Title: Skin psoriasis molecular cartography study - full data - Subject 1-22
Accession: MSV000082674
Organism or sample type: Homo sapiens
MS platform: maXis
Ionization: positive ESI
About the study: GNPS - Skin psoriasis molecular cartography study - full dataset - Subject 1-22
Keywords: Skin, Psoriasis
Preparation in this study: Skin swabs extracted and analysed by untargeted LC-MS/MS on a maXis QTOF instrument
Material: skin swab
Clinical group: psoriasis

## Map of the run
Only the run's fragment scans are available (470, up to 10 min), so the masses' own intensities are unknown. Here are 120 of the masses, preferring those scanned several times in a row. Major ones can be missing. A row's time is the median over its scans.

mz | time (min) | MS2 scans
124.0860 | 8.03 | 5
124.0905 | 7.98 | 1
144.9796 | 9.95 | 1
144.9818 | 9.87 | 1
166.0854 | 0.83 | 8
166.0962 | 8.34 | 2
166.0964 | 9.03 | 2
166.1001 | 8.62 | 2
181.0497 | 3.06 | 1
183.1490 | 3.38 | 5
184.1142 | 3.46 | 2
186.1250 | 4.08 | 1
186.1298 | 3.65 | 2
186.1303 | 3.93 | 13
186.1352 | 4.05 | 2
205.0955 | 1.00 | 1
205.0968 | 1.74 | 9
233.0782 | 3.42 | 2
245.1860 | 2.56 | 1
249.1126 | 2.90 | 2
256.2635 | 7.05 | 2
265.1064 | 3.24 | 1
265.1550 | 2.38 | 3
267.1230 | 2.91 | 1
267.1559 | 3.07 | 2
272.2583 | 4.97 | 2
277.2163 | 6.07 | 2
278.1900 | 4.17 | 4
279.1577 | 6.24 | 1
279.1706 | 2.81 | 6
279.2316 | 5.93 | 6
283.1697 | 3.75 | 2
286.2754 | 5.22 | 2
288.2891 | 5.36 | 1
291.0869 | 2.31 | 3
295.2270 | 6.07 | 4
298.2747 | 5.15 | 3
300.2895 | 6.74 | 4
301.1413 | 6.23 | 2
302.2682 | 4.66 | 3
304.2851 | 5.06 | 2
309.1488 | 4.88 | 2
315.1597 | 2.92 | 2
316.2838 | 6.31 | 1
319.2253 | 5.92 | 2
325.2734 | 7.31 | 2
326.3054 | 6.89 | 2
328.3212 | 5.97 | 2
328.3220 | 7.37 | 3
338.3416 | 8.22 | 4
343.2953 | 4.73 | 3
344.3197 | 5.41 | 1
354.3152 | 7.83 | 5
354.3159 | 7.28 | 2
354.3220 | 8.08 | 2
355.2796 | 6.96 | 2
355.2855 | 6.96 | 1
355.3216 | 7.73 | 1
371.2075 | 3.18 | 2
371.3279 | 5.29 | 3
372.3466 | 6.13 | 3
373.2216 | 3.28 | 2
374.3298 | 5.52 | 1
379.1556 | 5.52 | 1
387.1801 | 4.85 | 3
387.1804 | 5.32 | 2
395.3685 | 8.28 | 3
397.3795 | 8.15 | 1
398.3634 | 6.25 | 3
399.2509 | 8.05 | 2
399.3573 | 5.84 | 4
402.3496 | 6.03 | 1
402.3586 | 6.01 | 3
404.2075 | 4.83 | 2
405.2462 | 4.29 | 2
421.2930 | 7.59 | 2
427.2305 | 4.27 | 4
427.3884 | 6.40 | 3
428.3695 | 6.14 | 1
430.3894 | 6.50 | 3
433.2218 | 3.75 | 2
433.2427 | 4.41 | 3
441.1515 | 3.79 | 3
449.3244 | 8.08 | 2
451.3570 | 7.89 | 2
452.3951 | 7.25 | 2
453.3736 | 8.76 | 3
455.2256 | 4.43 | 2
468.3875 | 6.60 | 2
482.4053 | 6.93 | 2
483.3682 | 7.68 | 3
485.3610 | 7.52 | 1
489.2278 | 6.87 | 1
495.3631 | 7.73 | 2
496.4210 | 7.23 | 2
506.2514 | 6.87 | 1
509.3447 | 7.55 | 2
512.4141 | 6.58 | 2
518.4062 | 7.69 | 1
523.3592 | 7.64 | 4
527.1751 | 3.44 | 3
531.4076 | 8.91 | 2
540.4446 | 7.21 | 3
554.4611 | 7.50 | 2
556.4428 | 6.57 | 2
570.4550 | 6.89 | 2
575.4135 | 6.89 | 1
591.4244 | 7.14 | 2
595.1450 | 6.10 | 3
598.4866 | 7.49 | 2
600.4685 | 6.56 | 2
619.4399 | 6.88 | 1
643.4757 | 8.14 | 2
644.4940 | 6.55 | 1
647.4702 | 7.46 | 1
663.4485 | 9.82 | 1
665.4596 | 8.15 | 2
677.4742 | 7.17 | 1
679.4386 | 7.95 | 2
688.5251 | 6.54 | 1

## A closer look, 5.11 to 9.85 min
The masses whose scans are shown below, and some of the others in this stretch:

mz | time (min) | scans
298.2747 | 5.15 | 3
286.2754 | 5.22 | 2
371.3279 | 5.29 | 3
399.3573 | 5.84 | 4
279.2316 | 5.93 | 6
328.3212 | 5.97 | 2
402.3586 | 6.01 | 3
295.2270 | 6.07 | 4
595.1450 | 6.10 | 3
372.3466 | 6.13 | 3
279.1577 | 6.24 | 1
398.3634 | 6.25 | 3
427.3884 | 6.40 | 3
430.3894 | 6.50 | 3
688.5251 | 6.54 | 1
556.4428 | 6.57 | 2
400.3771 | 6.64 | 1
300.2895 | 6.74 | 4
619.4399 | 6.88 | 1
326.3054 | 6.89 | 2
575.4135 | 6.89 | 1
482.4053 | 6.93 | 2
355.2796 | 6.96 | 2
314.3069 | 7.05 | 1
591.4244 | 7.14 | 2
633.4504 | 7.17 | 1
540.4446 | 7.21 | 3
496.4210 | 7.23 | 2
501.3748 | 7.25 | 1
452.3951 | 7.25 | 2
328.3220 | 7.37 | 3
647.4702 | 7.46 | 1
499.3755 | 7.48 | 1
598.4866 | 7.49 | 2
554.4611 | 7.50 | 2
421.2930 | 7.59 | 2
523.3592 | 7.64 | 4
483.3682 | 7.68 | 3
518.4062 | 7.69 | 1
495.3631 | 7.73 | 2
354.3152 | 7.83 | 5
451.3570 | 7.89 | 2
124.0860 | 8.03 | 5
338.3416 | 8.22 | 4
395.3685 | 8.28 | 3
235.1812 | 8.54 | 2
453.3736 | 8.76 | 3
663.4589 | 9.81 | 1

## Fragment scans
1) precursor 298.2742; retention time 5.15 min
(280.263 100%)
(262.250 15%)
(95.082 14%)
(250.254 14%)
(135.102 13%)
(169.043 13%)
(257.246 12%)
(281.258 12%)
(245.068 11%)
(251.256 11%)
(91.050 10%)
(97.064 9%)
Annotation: C18H36NO2+; most likely C18H35NO2 as [M+H]+. No structure assigned. (p = 0.97).
Peak assignments: m/z 280.263 C18H34NO+ (loss of H2O); m/z 257.246 C16H33O2+ (loss of C2H3N); m/z 250.254 C17H32N+ (loss of CH4O2); m/z 97.064 C6H9O+

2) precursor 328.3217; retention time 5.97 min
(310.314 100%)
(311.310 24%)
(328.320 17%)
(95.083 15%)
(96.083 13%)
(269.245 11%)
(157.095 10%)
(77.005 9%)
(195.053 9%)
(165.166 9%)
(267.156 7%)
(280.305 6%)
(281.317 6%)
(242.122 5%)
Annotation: Ion formula probably C20H42NO2+.

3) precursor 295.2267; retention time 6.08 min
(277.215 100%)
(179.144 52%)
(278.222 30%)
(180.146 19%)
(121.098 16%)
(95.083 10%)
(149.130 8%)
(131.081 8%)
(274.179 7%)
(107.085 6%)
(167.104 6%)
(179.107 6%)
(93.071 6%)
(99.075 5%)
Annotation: Ion formula C18H31O3+; adduct and structure open. (p = 1.00).
Peak assignments: m/z 278.222 C18H30O2+•; m/z 277.215 C18H29O2+ (loss of H2O); m/z 179.144 C12H19O+; m/z 179.107 C11H15O2+; m/z 107.085 C8H11+

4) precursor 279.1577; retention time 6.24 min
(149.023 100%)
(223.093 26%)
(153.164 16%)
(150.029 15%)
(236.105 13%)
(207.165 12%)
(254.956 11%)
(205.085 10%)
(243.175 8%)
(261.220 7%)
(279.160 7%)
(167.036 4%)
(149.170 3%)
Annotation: C16H23O4+; most likely C16H22O4 as [M+H]+. No structure assigned. (p = 0.90). Likely class: Benzene and substituted derivatives.
Peak assignments: m/z 279.160 C16H23O4+ (precursor); m/z 236.105 C13H16O4+•; m/z 205.085 C12H13O3+ (loss of C4H10O); m/z 149.023 C8H5O3+
Possible structures for C16H22O4 [M+H]+ (probability): Dibutyl phthalate, CCCCOC(=O)c1ccccc1C(=O)OCCCC, p=0.29; Diisobutyl phthalate, CC(C)COC(=O)c1ccccc1C(=O)OCC(C)C, p=0.10; Dibutyl terephthalate, CCCCOC(=O)c1ccc(C(=O)OCCCC)cc1, p=0.06; other, p=0.55

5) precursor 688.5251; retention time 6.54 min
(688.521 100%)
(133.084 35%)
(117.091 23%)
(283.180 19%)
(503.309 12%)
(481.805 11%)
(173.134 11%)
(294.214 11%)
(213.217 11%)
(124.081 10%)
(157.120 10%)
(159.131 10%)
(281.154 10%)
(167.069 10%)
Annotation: Ion formula probably C34H74NO12+. A better scan would help confirm this.

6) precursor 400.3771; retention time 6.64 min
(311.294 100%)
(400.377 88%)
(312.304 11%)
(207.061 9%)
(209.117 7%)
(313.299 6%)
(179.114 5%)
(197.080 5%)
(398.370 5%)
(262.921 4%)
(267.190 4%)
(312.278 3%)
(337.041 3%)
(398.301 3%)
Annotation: Ion formula probably C24H50NO3+. (p = 0.79).
Peak assignments: m/z 400.377 C24H50NO3+ (precursor); m/z 311.294 C20H39O2+ (loss of C4H11NO)

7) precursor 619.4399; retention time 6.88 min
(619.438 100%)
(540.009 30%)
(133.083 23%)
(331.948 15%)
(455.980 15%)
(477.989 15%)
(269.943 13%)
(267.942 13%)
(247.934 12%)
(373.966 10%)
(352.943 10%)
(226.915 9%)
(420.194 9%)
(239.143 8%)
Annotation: Ion formula probably C31H64NaO10+. This ion alone may not settle the call. Some main peaks are unassigned, so the spectrum may be mixed.

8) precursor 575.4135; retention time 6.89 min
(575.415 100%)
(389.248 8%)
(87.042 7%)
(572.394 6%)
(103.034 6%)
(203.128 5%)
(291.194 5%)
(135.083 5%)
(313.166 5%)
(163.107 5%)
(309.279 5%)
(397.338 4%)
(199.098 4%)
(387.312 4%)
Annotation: Ion formula probably C29H60NaO9+. This ion alone may not settle the call.

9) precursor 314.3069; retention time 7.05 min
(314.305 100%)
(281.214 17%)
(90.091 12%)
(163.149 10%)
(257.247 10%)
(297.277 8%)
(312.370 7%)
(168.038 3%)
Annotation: Ion formula probably C19H40NO2+. A better scan would help confirm this.

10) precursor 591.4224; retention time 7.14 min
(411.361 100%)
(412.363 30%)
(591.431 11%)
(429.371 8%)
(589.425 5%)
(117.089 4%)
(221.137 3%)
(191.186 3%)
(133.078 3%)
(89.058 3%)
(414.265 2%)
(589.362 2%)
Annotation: C35H59O7+; most likely C35H58O7 as [M+H]+. No structure assigned. (p = 0.92).
Peak assignments: m/z 591.431 C35H59O7+ (precursor); m/z 429.371 C29H49O2+; m/z 411.361 C29H47O+
Possible structures for C35H58O7 [M+H]+ (probability): CCC(CCC(C)C1CCC2C3C(=O)C=C4CC(OC5OC(CO)C(O)C(O)C5O)CCC4(C)C3CCC12C)C(C)C, p=0.47; other, p=0.53

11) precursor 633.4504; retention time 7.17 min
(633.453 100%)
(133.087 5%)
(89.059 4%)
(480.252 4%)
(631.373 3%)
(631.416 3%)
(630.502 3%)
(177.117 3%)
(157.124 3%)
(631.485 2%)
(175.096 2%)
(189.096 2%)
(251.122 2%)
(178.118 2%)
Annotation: Ion formula probably C32H66NaO10+. This ion alone may not settle the call.

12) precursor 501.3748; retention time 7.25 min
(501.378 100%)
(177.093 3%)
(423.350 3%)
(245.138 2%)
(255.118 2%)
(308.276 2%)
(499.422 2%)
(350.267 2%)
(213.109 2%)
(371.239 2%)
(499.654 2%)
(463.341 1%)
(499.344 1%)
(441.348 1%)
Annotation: Ion formula probably C26H54NaO7+. This ion alone may not settle the call.

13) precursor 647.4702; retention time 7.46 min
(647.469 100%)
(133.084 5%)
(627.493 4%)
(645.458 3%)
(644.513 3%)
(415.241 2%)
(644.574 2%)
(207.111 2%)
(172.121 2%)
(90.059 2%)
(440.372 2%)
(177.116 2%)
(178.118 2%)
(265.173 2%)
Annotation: Ion formula probably C33H68NaO10+. This ion alone may not settle the call.

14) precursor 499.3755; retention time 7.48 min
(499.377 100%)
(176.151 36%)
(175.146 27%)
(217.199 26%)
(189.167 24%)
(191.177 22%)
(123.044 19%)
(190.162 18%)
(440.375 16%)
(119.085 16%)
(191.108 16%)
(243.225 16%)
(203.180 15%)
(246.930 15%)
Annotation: Ion formula C32H51O4+; adduct and structure open. A better scan would help confirm this.

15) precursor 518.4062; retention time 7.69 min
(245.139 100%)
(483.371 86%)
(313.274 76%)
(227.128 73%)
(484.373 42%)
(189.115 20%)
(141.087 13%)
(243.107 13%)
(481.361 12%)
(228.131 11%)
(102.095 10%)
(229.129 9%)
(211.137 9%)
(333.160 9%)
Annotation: Ion formula C28H56NO7+; adduct and structure open. (p = 1.00). Likely class: Glycerolipids.
Peak assignments: m/z 483.371 C28H51O6+ (loss of H2O + NH3); m/z 313.274 C19H37O3+; m/z 245.139 C12H21O5+; m/z 227.128 C12H19O4+; m/z 189.115 C12H15NO+•

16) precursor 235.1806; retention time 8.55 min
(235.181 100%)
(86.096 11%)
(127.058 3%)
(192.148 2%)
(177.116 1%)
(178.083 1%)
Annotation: C14H23N2O+; most likely C14H22N2O as [M+H]+. No structure assigned. (p = 0.92). Likely class: Benzene and substituted derivatives.
Peak assignments: m/z 235.181 C14H23N2O+ (precursor); m/z 86.096 C5H12N+

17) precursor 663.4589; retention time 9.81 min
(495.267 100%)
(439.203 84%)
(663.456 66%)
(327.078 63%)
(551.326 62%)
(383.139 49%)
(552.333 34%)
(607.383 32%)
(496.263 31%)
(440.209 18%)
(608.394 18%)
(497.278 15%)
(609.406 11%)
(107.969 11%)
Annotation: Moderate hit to Tris(2,4-di-tert-butylphenyl)phosphate, CC(C)(C)c1ccc(OP(=O)(Oc2ccc(C(C)(C)C)cc2C(C)(C)C)Oc2ccc(C(C)(C)C)cc2C(C)(C)C)c(C(C)(C)C)c1; C42H63O4P as [M+H]+. The formula is firmer than the structure. Class: Organic phosphoric acids and derivatives.
Peak assignments: m/z 663.456 C42H64O4P+ (precursor); m/z 608.394 C38H57O4P+•; m/z 552.333 C34H49O4P+•; m/z 551.326 C34H48O4P+; m/z 497.278 C30H42O4P+; m/z 495.267 C30H40O4P+; m/z 439.203 C26H32O4P+; m/z 383.139 C22H24O4P+

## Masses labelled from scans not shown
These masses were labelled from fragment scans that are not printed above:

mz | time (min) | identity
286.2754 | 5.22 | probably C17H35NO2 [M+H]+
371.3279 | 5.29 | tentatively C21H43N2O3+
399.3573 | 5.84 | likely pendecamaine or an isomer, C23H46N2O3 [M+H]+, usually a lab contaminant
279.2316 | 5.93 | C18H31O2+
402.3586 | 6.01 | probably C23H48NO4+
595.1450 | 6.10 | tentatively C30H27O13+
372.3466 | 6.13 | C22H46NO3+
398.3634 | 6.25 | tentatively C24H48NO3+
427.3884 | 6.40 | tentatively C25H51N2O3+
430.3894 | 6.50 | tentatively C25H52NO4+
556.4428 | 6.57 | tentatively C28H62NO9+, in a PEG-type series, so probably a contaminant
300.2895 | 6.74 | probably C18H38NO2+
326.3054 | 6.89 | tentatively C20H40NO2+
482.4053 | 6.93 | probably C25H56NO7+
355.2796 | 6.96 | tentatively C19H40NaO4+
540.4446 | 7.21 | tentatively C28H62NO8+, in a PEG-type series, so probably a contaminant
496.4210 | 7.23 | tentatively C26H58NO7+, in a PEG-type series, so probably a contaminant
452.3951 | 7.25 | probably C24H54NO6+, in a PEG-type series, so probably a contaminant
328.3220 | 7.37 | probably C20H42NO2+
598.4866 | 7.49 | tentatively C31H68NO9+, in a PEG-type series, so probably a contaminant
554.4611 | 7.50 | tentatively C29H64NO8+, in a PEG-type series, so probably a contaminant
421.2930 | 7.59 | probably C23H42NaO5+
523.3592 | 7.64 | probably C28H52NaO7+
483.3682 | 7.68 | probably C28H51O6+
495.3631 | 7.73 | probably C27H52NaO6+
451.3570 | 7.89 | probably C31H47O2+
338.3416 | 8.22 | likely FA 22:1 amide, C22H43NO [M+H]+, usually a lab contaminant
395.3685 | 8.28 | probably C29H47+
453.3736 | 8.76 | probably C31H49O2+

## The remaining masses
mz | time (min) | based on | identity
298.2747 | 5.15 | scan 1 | probably C18H35NO2 [M+H]+
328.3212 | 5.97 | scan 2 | tentatively C20H42NO2+
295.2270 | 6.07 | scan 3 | C18H31O3+
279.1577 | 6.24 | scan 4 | probably C16H22O4 [M+H]+
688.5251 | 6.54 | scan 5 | tentatively C34H74NO12+, in a PEG-type series, so probably a contaminant
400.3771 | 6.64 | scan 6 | tentatively C24H50NO3+
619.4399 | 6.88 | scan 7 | tentatively C31H64NaO10+ (the spectrum may be mixed)
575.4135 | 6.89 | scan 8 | tentatively C29H60NaO9+
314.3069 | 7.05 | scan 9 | tentatively C19H40NO2+
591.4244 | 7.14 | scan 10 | probably C35H58O7 [M+H]+
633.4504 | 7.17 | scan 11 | tentatively C32H66NaO10+
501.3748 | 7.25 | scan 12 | tentatively C26H54NaO7+
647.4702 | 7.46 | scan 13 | tentatively C33H68NaO10+
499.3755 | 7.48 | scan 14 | probably C32H51O4+
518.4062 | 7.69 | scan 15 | C28H56NO7+
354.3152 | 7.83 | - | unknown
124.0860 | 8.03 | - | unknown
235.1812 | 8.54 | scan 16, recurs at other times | probably C14H22N2O [M+H]+ (perhaps background, or a peak's tail)
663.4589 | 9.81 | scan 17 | tentatively Tris(2,4-di-tert-butylphenyl)phosphate or an isomer, C42H63O4P [M+H]+, usually a lab contaminant